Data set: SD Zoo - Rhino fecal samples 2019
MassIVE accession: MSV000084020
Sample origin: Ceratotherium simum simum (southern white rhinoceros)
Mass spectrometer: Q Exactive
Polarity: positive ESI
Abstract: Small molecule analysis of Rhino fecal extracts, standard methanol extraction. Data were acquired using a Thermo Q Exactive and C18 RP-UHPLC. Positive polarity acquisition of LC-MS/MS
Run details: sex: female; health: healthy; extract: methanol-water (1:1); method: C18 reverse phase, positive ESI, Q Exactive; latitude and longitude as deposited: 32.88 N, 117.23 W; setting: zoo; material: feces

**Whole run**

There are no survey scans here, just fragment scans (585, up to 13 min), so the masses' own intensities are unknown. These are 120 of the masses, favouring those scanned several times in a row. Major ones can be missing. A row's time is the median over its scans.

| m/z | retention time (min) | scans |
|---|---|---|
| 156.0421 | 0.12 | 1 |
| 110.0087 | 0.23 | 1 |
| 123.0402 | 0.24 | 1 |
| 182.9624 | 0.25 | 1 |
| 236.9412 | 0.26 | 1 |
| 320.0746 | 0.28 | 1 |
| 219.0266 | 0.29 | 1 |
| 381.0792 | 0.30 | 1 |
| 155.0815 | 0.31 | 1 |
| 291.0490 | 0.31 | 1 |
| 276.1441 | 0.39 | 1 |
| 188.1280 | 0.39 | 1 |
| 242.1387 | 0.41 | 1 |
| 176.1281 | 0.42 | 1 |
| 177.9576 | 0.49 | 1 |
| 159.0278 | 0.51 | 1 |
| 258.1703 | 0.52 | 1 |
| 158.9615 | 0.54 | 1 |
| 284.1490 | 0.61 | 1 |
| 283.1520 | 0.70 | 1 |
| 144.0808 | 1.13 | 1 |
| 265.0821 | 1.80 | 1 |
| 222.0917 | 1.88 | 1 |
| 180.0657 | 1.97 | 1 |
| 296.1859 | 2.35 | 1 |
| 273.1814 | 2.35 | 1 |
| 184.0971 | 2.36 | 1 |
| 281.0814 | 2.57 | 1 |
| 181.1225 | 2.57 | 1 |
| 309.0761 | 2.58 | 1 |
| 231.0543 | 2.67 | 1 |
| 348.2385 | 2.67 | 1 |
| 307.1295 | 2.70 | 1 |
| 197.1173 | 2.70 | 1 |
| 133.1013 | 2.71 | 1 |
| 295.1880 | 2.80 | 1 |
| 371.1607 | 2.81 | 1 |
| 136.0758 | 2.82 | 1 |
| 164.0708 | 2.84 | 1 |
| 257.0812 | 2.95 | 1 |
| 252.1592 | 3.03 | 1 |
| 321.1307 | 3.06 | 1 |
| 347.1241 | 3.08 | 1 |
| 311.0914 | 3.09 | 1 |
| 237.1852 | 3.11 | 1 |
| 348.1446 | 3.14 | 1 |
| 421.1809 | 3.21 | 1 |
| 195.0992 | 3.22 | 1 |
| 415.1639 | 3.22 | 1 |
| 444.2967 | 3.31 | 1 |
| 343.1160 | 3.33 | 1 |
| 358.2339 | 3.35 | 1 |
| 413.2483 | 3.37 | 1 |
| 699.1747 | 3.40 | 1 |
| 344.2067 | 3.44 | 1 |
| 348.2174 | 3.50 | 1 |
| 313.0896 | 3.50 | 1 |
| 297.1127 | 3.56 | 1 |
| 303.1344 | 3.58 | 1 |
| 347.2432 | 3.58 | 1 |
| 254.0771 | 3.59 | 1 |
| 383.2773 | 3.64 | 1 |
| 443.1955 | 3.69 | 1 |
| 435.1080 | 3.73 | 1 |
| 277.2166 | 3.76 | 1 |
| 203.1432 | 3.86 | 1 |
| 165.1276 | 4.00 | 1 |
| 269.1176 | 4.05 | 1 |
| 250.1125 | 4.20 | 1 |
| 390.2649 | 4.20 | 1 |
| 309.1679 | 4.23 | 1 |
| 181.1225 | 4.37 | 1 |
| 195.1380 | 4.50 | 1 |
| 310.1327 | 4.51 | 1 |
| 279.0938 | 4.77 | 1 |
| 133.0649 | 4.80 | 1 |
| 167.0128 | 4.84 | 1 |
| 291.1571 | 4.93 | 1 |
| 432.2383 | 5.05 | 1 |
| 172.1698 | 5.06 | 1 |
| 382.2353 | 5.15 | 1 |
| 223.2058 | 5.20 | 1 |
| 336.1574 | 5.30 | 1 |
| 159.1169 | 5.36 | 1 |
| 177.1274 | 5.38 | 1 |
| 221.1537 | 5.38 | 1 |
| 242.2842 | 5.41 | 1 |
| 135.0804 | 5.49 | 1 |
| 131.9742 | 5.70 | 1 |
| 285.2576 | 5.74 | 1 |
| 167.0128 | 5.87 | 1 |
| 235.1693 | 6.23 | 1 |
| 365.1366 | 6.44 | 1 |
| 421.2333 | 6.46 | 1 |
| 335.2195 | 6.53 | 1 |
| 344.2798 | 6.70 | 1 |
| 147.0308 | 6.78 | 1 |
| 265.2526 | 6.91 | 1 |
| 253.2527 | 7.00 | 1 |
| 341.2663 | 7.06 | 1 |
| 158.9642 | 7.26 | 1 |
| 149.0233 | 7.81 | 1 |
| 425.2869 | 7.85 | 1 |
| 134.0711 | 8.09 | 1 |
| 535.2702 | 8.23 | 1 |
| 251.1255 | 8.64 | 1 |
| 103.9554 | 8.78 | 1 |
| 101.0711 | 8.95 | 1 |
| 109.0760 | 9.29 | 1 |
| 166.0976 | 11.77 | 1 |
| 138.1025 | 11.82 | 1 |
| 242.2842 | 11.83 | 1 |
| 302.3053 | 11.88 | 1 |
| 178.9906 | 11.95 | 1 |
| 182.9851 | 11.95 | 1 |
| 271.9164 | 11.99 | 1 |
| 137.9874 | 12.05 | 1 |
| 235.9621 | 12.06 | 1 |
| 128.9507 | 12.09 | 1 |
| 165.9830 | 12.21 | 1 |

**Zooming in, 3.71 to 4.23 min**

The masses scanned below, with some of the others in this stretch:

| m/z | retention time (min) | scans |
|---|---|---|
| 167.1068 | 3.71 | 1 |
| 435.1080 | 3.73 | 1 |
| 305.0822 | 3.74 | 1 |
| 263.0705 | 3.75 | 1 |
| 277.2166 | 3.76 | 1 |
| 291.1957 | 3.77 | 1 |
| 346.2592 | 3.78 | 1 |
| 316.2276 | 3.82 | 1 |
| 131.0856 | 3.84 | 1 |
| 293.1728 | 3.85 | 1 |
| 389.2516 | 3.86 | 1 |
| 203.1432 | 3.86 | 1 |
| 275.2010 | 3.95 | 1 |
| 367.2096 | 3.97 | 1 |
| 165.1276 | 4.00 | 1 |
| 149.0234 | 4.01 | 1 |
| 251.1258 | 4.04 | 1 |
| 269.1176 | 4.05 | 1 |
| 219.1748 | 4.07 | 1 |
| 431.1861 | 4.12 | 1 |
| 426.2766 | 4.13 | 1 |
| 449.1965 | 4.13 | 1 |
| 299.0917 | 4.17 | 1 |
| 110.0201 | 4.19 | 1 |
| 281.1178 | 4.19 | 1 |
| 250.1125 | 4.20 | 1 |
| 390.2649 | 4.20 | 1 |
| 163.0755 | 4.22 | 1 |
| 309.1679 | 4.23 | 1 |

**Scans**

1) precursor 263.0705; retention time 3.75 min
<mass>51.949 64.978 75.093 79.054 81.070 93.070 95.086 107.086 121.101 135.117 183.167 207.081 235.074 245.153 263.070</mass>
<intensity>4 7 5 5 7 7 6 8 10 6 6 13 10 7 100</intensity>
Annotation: Best ion formula, uncertain: C17H11O3+.

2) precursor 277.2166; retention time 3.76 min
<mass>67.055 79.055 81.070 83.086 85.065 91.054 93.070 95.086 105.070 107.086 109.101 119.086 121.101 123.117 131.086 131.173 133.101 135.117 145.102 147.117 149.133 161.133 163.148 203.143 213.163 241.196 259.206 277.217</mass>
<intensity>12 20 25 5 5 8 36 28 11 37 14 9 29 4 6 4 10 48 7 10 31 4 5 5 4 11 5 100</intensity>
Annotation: The ion is C18H29O2+.
Assigned peaks:
  67.055 = C5H7+
  79.055 = C6H7+
  81.070 = C6H9+
  83.086 = C6H11+
  85.065 = C5H9O+
  91.054 = C7H7+
  93.070 = C7H9+
  95.086 = C7H11+
  105.070 = C8H9+
  107.086 = C8H11+
  109.101 = C8H13+
  119.086 = C9H11+
  121.101 = C9H13+
  123.117 = C9H15+
  131.086 = C10H11+
  133.101 = C10H13+
  135.117 = C10H15+
  145.102 = C11H13+
  147.117 = C11H15+
  149.133 = C11H17+
  161.133 = C12H17+
  163.148 = C12H19+
  203.143 = C14H19O+ loss of C4H10O
  241.196 = C18H25+ loss of 2 H2O
  259.206 = C18H27O+ loss of H2O
  277.217 = precursor

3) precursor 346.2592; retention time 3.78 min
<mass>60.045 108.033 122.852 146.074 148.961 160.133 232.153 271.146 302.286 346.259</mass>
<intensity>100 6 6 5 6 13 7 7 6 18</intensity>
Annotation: Best ion formula, uncertain: C18H36NO5+. This scan alone may not settle the call.
Assigned peaks:
  60.045 = C2H6NO+
  160.133 = C8H18NO2+
  346.259 = precursor

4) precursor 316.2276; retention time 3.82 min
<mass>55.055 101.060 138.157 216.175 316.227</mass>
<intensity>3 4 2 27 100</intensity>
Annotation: The ion is C20H30NO2+.
Assigned peaks:
  55.055 = C4H7+
  101.060 = C5H9O2+
  216.175 = C15H22N+
  316.227 = precursor

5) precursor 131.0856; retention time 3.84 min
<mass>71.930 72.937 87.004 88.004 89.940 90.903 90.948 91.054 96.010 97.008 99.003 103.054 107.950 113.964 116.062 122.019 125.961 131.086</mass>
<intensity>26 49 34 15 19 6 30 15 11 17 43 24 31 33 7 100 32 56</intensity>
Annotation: Best ion formula, uncertain: C10H11+. Some main peaks are unassigned, so the spectrum may be mixed.

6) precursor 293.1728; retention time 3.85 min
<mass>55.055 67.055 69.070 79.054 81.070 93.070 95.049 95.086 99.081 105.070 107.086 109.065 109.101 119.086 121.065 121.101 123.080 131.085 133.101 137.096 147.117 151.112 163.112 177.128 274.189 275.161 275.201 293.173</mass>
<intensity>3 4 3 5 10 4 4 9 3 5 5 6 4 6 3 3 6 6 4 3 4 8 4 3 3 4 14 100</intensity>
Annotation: C15H26NaO4+; most likely C15H26O4 as [M+Na]+. No structure assigned. This scan alone may not settle the call.
Assigned peaks:
  55.055 = C4H7+
  67.055 = C5H7+
  69.070 = C5H9+
  79.054 = C6H7+
  81.070 = C6H9+
  93.070 = C7H9+
  95.049 = C6H7O+
  95.086 = C7H11+
  99.081 = C6H11O+
  105.070 = C8H9+
  107.086 = C8H11+
  109.065 = C7H9O+
  109.101 = C8H13+
  119.086 = C9H11+
  121.065 = C8H9O+
  121.101 = C9H13+
  123.080 = C8H11O+
  131.085 = C10H11+
  133.101 = C10H13+
  137.096 = C9H13O+
  147.117 = C11H15+
  151.112 = C10H15O+
  163.112 = C11H15O+
  177.128 = C12H17O+
  275.161 = C15H24NaO3+ loss of H2O
  293.173 = precursor

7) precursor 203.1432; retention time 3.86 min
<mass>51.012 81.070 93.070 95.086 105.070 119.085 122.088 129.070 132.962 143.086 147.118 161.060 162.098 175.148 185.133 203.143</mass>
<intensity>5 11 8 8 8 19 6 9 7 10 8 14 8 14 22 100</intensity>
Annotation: The ion is C14H19O+.
Assigned peaks:
  81.070 = C6H9+
  93.070 = C7H9+
  95.086 = C7H11+
  105.070 = C8H9+ loss of C6H10O
  119.085 = C9H11+ loss of C5H8O
  129.070 = C10H9+ loss of C4H10O
  143.086 = C11H11+ loss of C3H8O
  147.118 = C11H15+ loss of C3H4O
  175.148 = C13H19+ loss of CO
  185.133 = C14H17+ loss of H2O
  203.143 = precursor

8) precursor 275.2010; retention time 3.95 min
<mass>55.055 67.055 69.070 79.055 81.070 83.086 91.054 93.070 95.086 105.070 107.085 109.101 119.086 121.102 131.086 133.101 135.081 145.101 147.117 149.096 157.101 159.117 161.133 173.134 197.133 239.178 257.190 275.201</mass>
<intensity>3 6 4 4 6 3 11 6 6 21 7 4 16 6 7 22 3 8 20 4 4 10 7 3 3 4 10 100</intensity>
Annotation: The ion is C18H27O2+. Likely class: Fatty Acyls.
Assigned peaks:
  55.055 = C4H7+
  67.055 = C5H7+
  69.070 = C5H9+
  79.055 = C6H7+
  81.070 = C6H9+
  83.086 = C6H11+
  91.054 = C7H7+
  93.070 = C7H9+
  95.086 = C7H11+
  105.070 = C8H9+
  107.085 = C8H11+
  109.101 = C8H13+
  119.086 = C9H11+
  121.102 = C9H13+
  131.086 = C10H11+
  133.101 = C10H13+
  135.081 = C9H11O+
  145.101 = C11H13+
  147.117 = C11H15+
  149.096 = C10H13O+
  157.101 = C12H13+
  159.117 = C12H15+
  161.133 = C12H17+
  173.134 = C13H17+
  197.133 = C15H17+
  257.190 = C18H25O+ loss of H2O
  275.201 = precursor

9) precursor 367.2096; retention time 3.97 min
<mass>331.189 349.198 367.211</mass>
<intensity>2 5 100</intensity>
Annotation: The ion is C18H32NaO6+.
Assigned peaks:
  349.198 = C18H30NaO5+ loss of H2O
  367.211 = precursor

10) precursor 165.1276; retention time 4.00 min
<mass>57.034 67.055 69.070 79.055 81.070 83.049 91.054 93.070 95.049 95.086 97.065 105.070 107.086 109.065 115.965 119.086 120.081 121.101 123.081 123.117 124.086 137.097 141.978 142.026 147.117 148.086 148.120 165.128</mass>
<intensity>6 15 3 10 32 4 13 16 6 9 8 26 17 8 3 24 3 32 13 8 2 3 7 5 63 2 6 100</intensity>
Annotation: The ion is C11H17O+. Likely class: Organooxygen compounds.
Assigned peaks:
  57.034 = C3H5O+
  67.055 = C5H7+ loss of C6H10O
  69.070 = C5H9+ loss of C6H8O
  79.055 = C6H7+ loss of C5H10O
  81.070 = C6H9+ loss of C5H8O
  83.049 = C5H7O+ loss of C6H10
  91.054 = C7H7+ loss of C4H10O
  93.070 = C7H9+ loss of C4H8O
  95.049 = C6H7O+ loss of C5H10
  95.086 = C7H11+ loss of C4H6O
  97.065 = C6H9O+ loss of C5H8
  105.070 = C8H9+ loss of C3H8O
  107.086 = C8H11+ loss of C3H6O
  109.065 = C7H9O+ loss of C4H8
  119.086 = C9H11+ loss of C2H6O
  121.101 = C9H13+ loss of C2H4O
  123.081 = C8H11O+ loss of C3H6
  123.117 = C9H15+ loss of C2H2O
  137.097 = C9H13O+ loss of C2H4
  147.117 = C11H15+ loss of H2O
  165.128 = precursor

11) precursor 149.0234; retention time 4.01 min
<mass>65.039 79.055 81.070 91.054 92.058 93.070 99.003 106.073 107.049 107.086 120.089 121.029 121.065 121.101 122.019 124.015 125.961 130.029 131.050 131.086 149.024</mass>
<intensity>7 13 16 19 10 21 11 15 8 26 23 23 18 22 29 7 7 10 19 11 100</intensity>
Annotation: The ion is C8H5O3+.

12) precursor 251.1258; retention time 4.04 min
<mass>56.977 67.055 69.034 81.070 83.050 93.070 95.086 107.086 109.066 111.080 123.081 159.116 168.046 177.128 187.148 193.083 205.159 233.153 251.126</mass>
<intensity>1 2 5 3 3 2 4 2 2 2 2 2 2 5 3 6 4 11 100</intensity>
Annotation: Best ion formula, uncertain: C12H20NaO4+. This scan alone may not settle the call.
Assigned peaks:
  67.055 = C5H7+
  69.034 = C4H5O+
  81.070 = C6H9+
  83.050 = C5H7O+
  93.070 = C7H9+
  95.086 = C7H11+
  107.086 = C8H11+
  109.066 = C7H9O+
  111.080 = C7H11O+
  123.081 = C8H11O+
  159.116 = C12H15+
  177.128 = C12H17O+
  193.083 = C9H14NaO3+ loss of C3H6O
  251.126 = precursor

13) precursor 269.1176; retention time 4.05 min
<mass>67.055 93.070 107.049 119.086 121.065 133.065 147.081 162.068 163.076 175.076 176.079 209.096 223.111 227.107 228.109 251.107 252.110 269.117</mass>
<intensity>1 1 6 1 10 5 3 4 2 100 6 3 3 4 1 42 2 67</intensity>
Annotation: The ion is C17H17O3+.
Assigned peaks:
  107.049 = C7H7O+
  121.065 = C8H9O+
  133.065 = C9H9O+
  175.076 = C11H11O2+ loss of C6H6O
  227.107 = C15H15O2+ loss of C2H2O
  251.107 = C17H15O2+ loss of H2O
  269.117 = precursor

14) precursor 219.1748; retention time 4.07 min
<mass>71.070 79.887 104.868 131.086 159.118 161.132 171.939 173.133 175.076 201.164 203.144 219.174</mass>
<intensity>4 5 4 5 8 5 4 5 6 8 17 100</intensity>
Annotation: The ion is C15H23O+.
Assigned peaks:
  131.086 = C10H11+ loss of C5H12O
  161.132 = C12H17+ loss of C3H6O
  173.133 = C13H17+ loss of C2H6O
  201.164 = C15H21+ loss of H2O
  203.144 = C14H19O+ loss of CH4
  219.174 = precursor
Ranked candidates for C15H22O [M+H]+:
  20% Cedrenone, CC1=CC(=O)C23CC1C(C)(C)C2CCC3C
  7% CC1OC(C)(C)C2=C1CCC1=C2CCCC1
  73% other

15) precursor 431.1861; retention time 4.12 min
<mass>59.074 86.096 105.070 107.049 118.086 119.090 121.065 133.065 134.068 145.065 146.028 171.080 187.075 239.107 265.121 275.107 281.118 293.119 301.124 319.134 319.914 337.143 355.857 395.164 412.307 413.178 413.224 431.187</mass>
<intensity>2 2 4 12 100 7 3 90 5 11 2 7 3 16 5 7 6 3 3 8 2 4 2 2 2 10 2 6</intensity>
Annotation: The ion is C27H27O5+. This scan alone may not settle the call.
Assigned peaks:
  107.049 = C7H7O+
  133.065 = C9H9O+
  145.065 = C10H9O+
  171.080 = C12H11O+
  239.107 = C16H15O2+
  275.107 = C19H15O2+
  281.118 = C18H17O3+
  319.134 = C21H19O3+
  337.143 = C21H21O4+ loss of C6H6O
  431.187 = precursor

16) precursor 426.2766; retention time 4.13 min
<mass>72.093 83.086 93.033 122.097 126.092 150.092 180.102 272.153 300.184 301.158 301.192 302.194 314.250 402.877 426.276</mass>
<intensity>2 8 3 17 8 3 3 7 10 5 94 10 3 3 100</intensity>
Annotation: Best ion formula, uncertain: C25H36N3O3+.
Assigned peaks:
  83.086 = C6H11+
  122.097 = C8H12N+
  126.092 = C7H12NO+
  300.184 = C18H24N2O2+•
  301.192 = C18H25N2O2+
  426.276 = precursor

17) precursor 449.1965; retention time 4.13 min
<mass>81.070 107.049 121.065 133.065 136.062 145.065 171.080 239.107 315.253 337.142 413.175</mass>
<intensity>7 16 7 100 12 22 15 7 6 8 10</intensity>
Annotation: C27H29O6+; most likely C27H28O6 as [M+H]+. No structure assigned.
Assigned peaks:
  81.070 = C6H9+
  107.049 = C7H7O+
  121.065 = C8H9O+
  133.065 = C9H9O+
  145.065 = C10H9O+
  171.080 = C12H11O+
  239.107 = C16H15O2+
  413.175 = C27H25O4+ loss of 2 H2O

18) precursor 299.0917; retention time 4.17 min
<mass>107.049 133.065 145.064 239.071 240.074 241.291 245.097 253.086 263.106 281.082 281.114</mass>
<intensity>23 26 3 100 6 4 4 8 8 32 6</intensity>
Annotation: The ion is C17H15O5+.
Assigned peaks:
  107.049 = C7H7O+
  133.065 = C9H9O+
  239.071 = C15H11O3+ loss of C2H4O2
  253.086 = C16H13O3+ loss of CH2O2
  281.082 = C17H13O4+ loss of H2O

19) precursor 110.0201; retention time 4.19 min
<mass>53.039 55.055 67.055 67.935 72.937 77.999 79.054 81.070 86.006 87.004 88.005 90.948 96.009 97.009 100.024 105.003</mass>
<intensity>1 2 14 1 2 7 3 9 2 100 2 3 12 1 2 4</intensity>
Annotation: Formula: undetermined. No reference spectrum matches.

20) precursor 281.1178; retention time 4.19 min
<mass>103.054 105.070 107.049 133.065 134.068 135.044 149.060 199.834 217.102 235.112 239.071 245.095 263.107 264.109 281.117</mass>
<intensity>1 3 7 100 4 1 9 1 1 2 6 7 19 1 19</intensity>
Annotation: The ion is C18H17O3+. Likely class: Furanoid lignans.
Assigned peaks:
  107.049 = C7H7O+
  133.065 = C9H9O+
  149.060 = C9H9O2+
  239.071 = C15H11O3+ loss of C3H6
  245.095 = C18H13O+ loss of 2 H2O
  263.107 = C18H15O2+ loss of H2O
  281.117 = precursor

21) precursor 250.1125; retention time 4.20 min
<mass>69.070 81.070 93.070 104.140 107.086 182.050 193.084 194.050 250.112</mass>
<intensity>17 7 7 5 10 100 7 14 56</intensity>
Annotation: [M+H]+ of C11H15N5S; best candidate, uncertain: N-(3-methylbut-2-enyl)-2-methylsulfanyl-7H-purin-6-amine, CSc1nc(NCC=C(C)C)c2[nH]cnc2n1.
Assigned peaks:
  69.070 = C5H9+
  81.070 = C6H9+
  93.070 = C7H9+
  107.086 = C8H11+
  182.050 = C6H8N5S+ loss of C5H8
  194.050 = C7H8N5S+ loss of C4H8
  250.112 = precursor
Ranked candidates for C11H15N5S [M+H]+:
  59% N-(3-methylbut-2-enyl)-2-methylsulfanyl-7H-purin-6-amine, CSc1nc(NCC=C(C)C)c2[nH]cnc2n1
  41% other

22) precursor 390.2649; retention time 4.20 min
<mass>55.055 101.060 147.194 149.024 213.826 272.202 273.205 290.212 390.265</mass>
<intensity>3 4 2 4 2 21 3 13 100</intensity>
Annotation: The ion is C23H36NO4+. This scan alone may not settle the call.
Assigned peaks:
  55.055 = C4H7+
  101.060 = C5H9O2+
  149.024 = C8H5O3+
  272.202 = C18H26NO+
  290.212 = C18H28NO2+
  390.265 = precursor

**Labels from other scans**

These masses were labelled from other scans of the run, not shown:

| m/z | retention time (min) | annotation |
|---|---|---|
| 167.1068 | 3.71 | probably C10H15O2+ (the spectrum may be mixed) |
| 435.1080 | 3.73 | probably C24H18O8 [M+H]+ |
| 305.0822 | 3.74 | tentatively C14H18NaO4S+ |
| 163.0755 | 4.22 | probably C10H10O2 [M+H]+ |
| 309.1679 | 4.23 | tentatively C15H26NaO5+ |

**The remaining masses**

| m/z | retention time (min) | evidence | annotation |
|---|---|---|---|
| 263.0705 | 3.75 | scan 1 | tentatively C17H11O3+ |
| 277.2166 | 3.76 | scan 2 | C18H29O2+ |
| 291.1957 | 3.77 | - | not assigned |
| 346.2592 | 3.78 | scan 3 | tentatively C18H36NO5+ |
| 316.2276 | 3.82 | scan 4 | C20H30NO2+ |
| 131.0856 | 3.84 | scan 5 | tentatively C10H11+ (the spectrum may be mixed) |
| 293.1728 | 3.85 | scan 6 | probably C15H26O4 [M+Na]+ |
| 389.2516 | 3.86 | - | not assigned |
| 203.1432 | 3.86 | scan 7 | C14H19O+ |
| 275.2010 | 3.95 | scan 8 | C18H27O2+ |
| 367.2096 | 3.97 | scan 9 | C18H32NaO6+ |
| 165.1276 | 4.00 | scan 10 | C11H17O+ |
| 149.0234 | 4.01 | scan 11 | probably C8H5O3+ |
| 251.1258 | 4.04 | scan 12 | tentatively C12H20NaO4+ |
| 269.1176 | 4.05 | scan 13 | C17H17O3+ |
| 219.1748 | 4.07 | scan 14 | C15H23O+ |
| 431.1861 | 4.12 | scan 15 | probably C27H27O5+ |
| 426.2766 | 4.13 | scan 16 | tentatively C25H36N3O3+ |
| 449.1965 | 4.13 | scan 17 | probably C27H28O6 [M+H]+ |
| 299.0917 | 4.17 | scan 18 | C17H15O5+ |
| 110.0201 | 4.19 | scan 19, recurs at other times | not assigned (perhaps background, or a peak's tail) |
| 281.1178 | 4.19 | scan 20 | C18H17O3+ |
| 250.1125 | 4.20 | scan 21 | tentatively N-(3-methylbut-2-enyl)-2-methylsulfanyl-7H-purin-6-amine, C11H15N5S [M+H]+ |
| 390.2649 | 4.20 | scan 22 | probably C23H36NO4+ |